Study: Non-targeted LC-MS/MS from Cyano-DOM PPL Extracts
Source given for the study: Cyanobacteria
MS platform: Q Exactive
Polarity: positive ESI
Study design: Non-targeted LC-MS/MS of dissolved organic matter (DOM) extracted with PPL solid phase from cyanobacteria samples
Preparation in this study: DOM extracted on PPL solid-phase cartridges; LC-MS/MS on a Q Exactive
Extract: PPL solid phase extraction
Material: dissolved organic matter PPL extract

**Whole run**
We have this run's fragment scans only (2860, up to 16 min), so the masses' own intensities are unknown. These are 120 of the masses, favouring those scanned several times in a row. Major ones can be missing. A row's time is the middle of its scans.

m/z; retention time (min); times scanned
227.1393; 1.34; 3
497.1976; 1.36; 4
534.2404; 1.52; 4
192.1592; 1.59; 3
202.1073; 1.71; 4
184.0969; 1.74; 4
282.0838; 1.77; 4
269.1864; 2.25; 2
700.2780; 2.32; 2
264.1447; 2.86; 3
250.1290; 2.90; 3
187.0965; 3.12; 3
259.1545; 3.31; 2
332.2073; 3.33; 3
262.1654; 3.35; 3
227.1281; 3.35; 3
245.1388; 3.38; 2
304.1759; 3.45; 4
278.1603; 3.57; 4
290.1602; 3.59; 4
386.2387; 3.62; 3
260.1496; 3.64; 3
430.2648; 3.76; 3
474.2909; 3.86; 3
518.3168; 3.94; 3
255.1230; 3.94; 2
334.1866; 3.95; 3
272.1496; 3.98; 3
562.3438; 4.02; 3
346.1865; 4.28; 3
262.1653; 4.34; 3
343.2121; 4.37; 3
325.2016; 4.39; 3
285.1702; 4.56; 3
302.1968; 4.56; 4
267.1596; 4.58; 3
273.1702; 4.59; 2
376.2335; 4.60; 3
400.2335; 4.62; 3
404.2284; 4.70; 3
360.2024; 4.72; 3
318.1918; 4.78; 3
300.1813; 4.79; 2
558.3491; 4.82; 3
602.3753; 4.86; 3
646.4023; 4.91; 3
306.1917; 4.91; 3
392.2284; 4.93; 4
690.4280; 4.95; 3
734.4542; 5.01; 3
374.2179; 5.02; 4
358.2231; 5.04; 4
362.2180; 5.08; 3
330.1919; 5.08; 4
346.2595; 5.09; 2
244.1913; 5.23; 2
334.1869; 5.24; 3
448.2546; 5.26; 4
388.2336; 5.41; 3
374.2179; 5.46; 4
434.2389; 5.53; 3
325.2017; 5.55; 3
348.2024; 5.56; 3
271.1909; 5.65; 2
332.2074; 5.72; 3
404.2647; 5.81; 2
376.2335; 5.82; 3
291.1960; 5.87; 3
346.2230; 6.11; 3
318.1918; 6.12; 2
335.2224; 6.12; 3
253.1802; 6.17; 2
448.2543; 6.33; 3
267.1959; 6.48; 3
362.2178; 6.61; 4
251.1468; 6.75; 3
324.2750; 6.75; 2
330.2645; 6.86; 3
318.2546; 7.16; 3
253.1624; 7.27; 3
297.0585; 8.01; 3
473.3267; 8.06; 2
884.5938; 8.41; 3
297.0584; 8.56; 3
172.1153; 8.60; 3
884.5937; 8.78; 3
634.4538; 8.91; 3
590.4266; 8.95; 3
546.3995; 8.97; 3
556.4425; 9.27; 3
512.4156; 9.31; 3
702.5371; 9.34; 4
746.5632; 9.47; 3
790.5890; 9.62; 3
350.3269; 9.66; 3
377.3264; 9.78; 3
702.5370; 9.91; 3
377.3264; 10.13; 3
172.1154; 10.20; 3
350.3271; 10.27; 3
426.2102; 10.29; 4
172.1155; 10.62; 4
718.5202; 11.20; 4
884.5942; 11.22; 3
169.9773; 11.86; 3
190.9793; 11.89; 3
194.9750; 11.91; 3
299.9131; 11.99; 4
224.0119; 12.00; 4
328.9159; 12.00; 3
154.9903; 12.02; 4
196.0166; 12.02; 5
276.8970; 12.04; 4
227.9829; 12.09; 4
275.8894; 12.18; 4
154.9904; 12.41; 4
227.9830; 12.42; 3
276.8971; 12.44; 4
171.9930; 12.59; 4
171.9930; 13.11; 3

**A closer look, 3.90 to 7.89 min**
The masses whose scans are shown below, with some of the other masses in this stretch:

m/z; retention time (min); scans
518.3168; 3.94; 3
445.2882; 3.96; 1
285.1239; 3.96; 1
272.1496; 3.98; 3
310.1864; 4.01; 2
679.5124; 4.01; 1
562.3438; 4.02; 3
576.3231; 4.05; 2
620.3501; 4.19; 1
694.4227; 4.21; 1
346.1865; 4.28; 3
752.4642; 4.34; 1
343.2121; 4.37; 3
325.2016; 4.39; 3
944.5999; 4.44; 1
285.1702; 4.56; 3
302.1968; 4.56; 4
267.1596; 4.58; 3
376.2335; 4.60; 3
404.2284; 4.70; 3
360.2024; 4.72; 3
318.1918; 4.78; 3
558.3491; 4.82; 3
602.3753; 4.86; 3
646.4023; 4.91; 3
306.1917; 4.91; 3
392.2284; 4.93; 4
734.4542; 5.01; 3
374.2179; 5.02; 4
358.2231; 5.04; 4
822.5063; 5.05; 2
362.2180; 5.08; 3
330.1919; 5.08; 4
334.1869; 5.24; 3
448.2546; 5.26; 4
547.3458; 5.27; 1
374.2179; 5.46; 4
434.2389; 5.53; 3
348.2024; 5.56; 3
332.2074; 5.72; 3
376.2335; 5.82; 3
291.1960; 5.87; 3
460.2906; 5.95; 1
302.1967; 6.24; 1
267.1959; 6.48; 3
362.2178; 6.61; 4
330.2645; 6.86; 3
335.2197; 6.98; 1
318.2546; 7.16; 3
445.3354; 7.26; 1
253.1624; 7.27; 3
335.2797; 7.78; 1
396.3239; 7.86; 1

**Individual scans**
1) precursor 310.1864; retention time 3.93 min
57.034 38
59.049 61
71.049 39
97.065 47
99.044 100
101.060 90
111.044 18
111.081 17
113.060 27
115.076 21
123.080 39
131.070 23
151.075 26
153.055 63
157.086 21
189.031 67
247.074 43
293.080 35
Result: Best ion formula, uncertain: C13H28NO7+.
Peak assignments:
- 57.034 C3H5O+
- 59.049 C3H7O+
- 71.049 C4H7O+
- 97.065 C6H9O+
- 99.044 C5H7O2+
- 101.060 C5H9O2+
- 111.044 C6H7O2+
- 111.081 C7H11O+
- 113.060 C6H9O2+
- 115.076 C6H11O2+
- 123.080 C8H11O+
- 131.070 C6H11O3+
- 151.075 C9H11O2+
- 153.055 C8H9O3+
- 157.086 C8H13O3+

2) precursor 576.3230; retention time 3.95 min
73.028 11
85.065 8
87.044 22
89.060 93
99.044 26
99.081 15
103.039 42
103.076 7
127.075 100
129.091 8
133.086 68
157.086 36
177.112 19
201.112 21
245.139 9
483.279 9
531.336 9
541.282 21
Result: Best ion formula, uncertain: C24H50NO14+. This scan alone may not settle the call.
Peak assignments:
- 73.028 C3H5O2+
- 85.065 C5H9O+
- 87.044 C4H7O2+
- 89.060 C4H9O2+
- 99.044 C5H7O2+
- 99.081 C6H11O+
- 103.039 C4H7O3+
- 103.076 C5H11O2+
- 127.075 C7H11O2+
- 129.091 C7H13O2+
- 133.086 C6H13O3+
- 157.086 C8H13O3+
- 177.112 C8H17O4+
- 201.112 C10H17O4+
- 245.139 C12H21O5+
- 483.279 C22H43O11+ (loss of C2H7NO3)

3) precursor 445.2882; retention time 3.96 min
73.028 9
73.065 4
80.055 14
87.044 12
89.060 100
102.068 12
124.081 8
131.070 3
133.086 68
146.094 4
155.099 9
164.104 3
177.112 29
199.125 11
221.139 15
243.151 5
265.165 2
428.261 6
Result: Fragments with one fitting formula: 89.060 C4H9O2+, 87.044 C4H7O2+, 73.028 C3H5O2+. Often a marker: 89.060 (polyethylene glycol unit); isomers are possible. Formula: undetermined. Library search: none.

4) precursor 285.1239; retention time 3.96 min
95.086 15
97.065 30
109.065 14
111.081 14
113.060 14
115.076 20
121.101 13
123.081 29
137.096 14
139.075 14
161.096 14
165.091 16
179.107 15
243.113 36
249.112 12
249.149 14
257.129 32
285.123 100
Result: Ion formula C16H17N2O3+; adduct and structure open. This scan alone may not settle the call.
Peak assignments:
- 95.086 C7H11+
- 97.065 C6H9O+
- 109.065 C7H9O+
- 111.081 C7H11O+
- 113.060 C6H9O2+
- 115.076 C6H11O2+
- 121.101 C9H13+
- 123.081 C8H11O+
- 137.096 C9H13O+
- 139.075 C8H11O2+
- 161.096 C11H13O+
- 165.091 C10H13O2+
- 243.113 C14H15N2O2+ (loss of C2H2O)
- 257.129 C15H17N2O2+ (loss of CO)
- 285.123 precursor

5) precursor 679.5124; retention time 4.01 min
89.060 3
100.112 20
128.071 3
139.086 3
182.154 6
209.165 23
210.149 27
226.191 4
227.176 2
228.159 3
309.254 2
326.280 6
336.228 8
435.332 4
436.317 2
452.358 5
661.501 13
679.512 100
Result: Tentatively O=C1CCCCC(=O)NCCCCCCNC(=O)CCCCC(=O)NCCCCCCNC(=O)CCCCC(=O)NCCCCCCN1 or a related isomer (C36H66N6O6, [M+H]+). Class: Lactams.
Peak assignments:
- 100.112 C6H14N+
- 128.071 C6H10NO2+
- 139.086 C7H11N2O+
- 182.154 C11H20NO+
- 209.165 C12H21N2O+
- 210.149 C12H20NO2+
- 226.191 C12H24N3O+
- 227.176 C12H23N2O2+
- 228.159 C12H22NO3+
- 309.254 C18H33N2O2+
- 326.280 C18H36N3O2+
- 336.228 C18H30N3O3+
- 435.332 C24H43N4O3+
- 436.317 C24H42N3O4+
- 452.358 C24H46N5O3+
- 661.501 C36H65N6O5+ (loss of H2O)
- 679.512 precursor
Chance of each structure for C36H66N6O6 [M+H]+:
- 0.35 O=C1CCCCC(=O)NCCCCCCNC(=O)CCCCC(=O)NCCCCCCNC(=O)CCCCC(=O)NCCCCCCN1
- 0.65 something else

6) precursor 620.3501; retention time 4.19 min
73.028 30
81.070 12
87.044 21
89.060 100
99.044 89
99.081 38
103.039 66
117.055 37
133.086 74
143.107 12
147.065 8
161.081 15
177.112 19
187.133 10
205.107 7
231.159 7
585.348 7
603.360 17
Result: Fragments with one fitting formula: 143.107 C8H15O2+, 117.055 C5H9O3+, 103.039 C4H7O3+, 99.081 C6H11O+, 99.044 C5H7O2+, 89.060 C4H9O2+, 87.044 C4H7O2+, 81.070 C6H9+, 73.028 C3H5O2+. Often a marker: 89.060 (polyethylene glycol unit); isomers are possible. Tentative formulas, best first: C26H54NO15+, score 0.34. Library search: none.

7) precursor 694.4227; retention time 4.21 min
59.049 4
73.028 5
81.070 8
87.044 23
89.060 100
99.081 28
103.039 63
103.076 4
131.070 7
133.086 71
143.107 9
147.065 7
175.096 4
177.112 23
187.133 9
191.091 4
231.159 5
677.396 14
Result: C30H64NO16+; most likely C30H60O16 as [M+NH4]+. No structure assigned.
Peak assignments:
- 59.049 C3H7O+
- 73.028 C3H5O2+
- 81.070 C6H9+
- 87.044 C4H7O2+
- 89.060 C4H9O2+
- 99.081 C6H11O+
- 103.039 C4H7O3+
- 103.076 C5H11O2+
- 131.070 C6H11O3+
- 133.086 C6H13O3+
- 143.107 C8H15O2+
- 147.065 C6H11O4+
- 177.112 C8H17O4+
- 187.133 C10H19O3+
- 231.159 C12H23O4+
- 677.396 C30H61O16+ (loss of NH3)

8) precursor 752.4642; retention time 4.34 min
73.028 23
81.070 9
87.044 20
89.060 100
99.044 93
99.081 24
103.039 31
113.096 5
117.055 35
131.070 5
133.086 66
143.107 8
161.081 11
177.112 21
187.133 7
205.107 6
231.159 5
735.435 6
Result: C33H70NO17+; most likely C33H66O17 as [M+NH4]+. No structure assigned.
Peak assignments:
- 73.028 C3H5O2+
- 81.070 C6H9+
- 87.044 C4H7O2+
- 89.060 C4H9O2+
- 99.044 C5H7O2+
- 99.081 C6H11O+
- 103.039 C4H7O3+
- 113.096 C7H13O+
- 117.055 C5H9O3+
- 131.070 C6H11O3+
- 133.086 C6H13O3+
- 143.107 C8H15O2+
- 161.081 C7H13O4+
- 177.112 C8H17O4+
- 187.133 C10H19O3+
- 205.107 C9H17O5+
- 231.159 C12H23O4+
- 735.435 C33H67O17+ (loss of NH3)

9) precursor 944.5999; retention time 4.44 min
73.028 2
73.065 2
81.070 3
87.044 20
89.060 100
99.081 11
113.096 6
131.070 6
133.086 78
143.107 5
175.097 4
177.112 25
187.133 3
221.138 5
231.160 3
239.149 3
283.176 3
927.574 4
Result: Best ion formula, uncertain: C42H90NO21+.
Peak assignments:
- 87.044 C4H7O2+
- 89.060 C4H9O2+
- 99.081 C6H11O+
- 113.096 C7H13O+
- 131.070 C6H11O3+
- 133.086 C6H13O3+
- 143.107 C8H15O2+
- 177.112 C8H17O4+
- 221.138 C10H21O5+

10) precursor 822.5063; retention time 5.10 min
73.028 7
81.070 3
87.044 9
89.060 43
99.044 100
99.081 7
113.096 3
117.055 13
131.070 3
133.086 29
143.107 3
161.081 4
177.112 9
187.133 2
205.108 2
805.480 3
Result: C37H76NO18+; most likely C37H72O18 as [M+NH4]+. No structure assigned.
Peak assignments:
- 73.028 C3H5O2+
- 87.044 C4H7O2+
- 89.060 C4H9O2+
- 99.044 C5H7O2+
- 99.081 C6H11O+
- 117.055 C5H9O3+
- 133.086 C6H13O3+
- 177.112 C8H17O4+

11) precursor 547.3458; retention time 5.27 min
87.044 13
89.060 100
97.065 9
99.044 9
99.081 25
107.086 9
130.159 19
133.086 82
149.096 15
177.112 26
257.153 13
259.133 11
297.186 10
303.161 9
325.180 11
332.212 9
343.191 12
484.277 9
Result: Fragments with one fitting formula: 149.096 C10H13O+, 133.086 C6H13O3+, 130.159 C8H20N+, 107.086 C8H11+, 99.081 C6H11O+, 99.044 C5H7O2+, 97.065 C6H9O+, 89.060 C4H9O2+, 87.044 C4H7O2+. Often a marker: 133.086 (polyethylene glycol unit), 89.060 (polyethylene glycol unit); isomers are possible. Formula: undetermined. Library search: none.

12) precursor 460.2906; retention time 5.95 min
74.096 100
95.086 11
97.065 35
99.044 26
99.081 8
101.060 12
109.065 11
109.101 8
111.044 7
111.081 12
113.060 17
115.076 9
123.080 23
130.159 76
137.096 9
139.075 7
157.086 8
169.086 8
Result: Best ion formula, uncertain: C23H42NO8+. The call may need more than this one scan.
Peak assignments:
- 95.086 C7H11+
- 97.065 C6H9O+
- 99.044 C5H7O2+
- 99.081 C6H11O+
- 101.060 C5H9O2+
- 109.065 C7H9O+
- 109.101 C8H13+
- 111.044 C6H7O2+
- 111.081 C7H11O+
- 113.060 C6H9O2+
- 115.076 C6H11O2+
- 123.080 C8H11O+
- 137.096 C9H13O+
- 139.075 C8H11O2+
- 157.086 C8H13O3+
- 169.086 C9H13O3+

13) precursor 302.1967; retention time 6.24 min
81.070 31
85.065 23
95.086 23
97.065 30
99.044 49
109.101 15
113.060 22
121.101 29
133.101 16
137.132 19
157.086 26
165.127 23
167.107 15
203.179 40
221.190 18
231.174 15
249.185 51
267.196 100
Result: C15H28NO5+; most likely C15H24O5 as [M+NH4]+. No structure assigned.
Peak assignments:
- 81.070 C6H9+
- 85.065 C5H9O+
- 95.086 C7H11+
- 97.065 C6H9O+
- 99.044 C5H7O2+
- 109.101 C8H13+
- 113.060 C6H9O2+
- 121.101 C9H13+
- 133.101 C10H13+
- 137.132 C10H17+
- 157.086 C8H13O3+
- 165.127 C11H17O+
- 167.107 C10H15O2+

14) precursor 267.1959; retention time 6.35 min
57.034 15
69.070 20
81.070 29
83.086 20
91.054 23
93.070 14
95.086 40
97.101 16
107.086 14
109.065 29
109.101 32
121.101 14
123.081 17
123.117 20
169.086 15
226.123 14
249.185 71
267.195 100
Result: C16H27O3+; most likely C16H26O3 as [M+H]+. No structure assigned.
Peak assignments:
- 57.034 C3H5O+
- 69.070 C5H9+
- 81.070 C6H9+
- 83.086 C6H11+
- 91.054 C7H7+
- 93.070 C7H9+
- 95.086 C7H11+
- 97.101 C7H13+
- 107.086 C8H11+
- 109.065 C7H9O+
- 109.101 C8H13+
- 121.101 C9H13+
- 123.081 C8H11O+
- 123.117 C9H15+
- 169.086 C9H13O3+ (loss of C7H14)
- 249.185 C16H25O2+ (loss of H2O)
- 267.195 precursor

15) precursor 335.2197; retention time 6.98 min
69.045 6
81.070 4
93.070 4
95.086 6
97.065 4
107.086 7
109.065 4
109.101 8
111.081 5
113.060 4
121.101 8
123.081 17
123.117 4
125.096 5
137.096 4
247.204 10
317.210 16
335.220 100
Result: C18H32NaO4+; most likely C18H32O4 as [M+Na]+. No structure assigned.
Peak assignments:
- 81.070 C6H9+
- 93.070 C7H9+
- 95.086 C7H11+
- 97.065 C6H9O+
- 107.086 C8H11+
- 109.065 C7H9O+
- 109.101 C8H13+
- 111.081 C7H11O+
- 113.060 C6H9O2+
- 121.101 C9H13+
- 123.081 C8H11O+
- 123.117 C9H15+
- 125.096 C8H13O+
- 137.096 C9H13O+
- 247.204 C15H28NaO+ (loss of C3H4O3)
- 317.210 C18H30NaO3+ (loss of H2O)
- 335.220 precursor

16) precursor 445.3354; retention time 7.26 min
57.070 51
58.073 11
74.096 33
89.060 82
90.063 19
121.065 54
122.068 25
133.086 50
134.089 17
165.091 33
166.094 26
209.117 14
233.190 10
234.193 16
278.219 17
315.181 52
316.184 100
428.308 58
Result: Ion formula C24H46NO6+; adduct and structure open. Class: Benzene and substituted derivatives. The selected precursor is its M+1 isotope peak.

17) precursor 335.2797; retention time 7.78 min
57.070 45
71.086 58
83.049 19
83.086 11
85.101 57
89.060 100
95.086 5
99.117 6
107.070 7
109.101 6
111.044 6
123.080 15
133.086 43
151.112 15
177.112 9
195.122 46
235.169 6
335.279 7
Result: Tentatively 2-[2-[2-(2-decoxyethoxy)ethoxy]ethoxy]ethanol, CCCCCCCCCCOCCOCCOCCOCCO or a related isomer (C18H38O5, [M+H]+). Class: Organooxygen compounds.
Peak assignments:
- 57.070 C4H9+
- 71.086 C5H11+
- 83.049 C5H7O+
- 83.086 C6H11+
- 85.101 C6H13+
- 95.086 C7H11+
- 99.117 C7H15+
- 107.070 C4H11O3+
- 109.101 C8H13+
- 111.044 C6H7O2+
- 123.080 C8H11O+
- 151.112 C10H15O+
- 195.122 C8H19O5+
- 335.279 precursor

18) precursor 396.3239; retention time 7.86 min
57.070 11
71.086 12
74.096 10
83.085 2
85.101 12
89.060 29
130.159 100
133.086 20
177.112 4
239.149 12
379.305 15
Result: Fragments with one fitting formula: 130.159 C8H20N+, 89.060 C4H9O2+, 85.101 C6H13+, 74.096 C4H12N+, 71.086 C5H11+, 57.070 C4H9+. Often a marker: 89.060 (polyethylene glycol unit); isomers are possible. Formula: undetermined. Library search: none.

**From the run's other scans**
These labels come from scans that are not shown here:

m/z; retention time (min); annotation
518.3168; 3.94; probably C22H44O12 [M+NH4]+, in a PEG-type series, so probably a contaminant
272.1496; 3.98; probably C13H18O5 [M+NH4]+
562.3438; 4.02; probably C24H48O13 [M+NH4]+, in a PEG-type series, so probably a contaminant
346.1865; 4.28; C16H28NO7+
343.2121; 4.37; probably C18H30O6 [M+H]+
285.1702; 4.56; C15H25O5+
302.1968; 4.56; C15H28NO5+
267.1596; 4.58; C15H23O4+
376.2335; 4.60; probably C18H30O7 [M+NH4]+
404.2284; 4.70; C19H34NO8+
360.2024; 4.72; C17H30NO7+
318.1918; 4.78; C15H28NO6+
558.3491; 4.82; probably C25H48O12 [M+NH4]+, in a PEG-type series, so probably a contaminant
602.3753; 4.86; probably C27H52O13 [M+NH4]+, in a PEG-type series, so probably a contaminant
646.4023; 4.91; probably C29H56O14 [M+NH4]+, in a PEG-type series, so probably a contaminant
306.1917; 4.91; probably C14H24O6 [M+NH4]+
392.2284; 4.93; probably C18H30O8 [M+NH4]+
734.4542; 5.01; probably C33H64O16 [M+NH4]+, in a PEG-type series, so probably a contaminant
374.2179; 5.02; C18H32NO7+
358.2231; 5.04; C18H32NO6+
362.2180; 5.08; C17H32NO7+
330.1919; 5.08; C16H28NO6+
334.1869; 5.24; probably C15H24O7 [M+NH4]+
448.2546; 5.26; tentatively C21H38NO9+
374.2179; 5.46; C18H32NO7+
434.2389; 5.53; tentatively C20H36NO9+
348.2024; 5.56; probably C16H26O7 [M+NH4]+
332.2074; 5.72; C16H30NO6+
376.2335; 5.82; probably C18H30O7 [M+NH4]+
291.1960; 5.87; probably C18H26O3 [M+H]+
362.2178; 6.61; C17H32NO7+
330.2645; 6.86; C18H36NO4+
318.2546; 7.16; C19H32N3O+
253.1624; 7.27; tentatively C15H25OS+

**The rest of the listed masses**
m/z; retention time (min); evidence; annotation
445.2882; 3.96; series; probably an ethoxylated polymer, in a series 44.026 Da apart in neutral mass
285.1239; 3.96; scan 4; probably C16H17N2O3+
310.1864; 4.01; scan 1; tentatively C13H28NO7+
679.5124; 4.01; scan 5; tentatively O=C1CCCCC(=O)NCCCCCCNC(=O)CCCCC(=O)NCCCCCCNC(=O)CCCCC(=O)NCCCCCCN1 or an isomer, C36H66N6O6 [M+H]+, usually a lab contaminant
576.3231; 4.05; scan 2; tentatively C24H50NO14+, in a PEG-type series, so probably a contaminant
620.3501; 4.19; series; probably an ethoxylated polymer, in a series 44.026 Da apart in neutral mass
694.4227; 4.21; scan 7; probably C30H60O16 [M+NH4]+
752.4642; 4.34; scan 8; probably C33H66O17 [M+NH4]+, in a PEG-type series, so probably a contaminant
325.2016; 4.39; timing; probably [M+H-H2O]+ of the molecule that gives 343.2121 (C18H30O6)
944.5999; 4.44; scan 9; tentatively C42H90NO21+, in a PEG-type series, so probably a contaminant
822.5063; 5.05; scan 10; probably C37H72O18 [M+NH4]+, in a PEG-type series, so probably a contaminant
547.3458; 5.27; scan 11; no label
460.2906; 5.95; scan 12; tentatively C23H42NO8+
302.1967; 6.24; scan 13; probably C15H24O5 [M+NH4]+
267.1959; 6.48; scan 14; probably C16H26O3 [M+H]+
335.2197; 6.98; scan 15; probably C18H32O4 [M+Na]+
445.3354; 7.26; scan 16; perhaps an isotope peak of C24H46NO6+
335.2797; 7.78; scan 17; tentatively 2-[2-[2-(2-decoxyethoxy)ethoxy]ethoxy]ethanol or an isomer, C18H38O5 [M+H]+, usually a lab contaminant
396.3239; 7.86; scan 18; no label

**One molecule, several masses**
- At 4.37 min, 2 masses probably come from one molecule, C18H30O6: 343.2121 [M+H]+ and 325.2016 [M+H-H2O]+.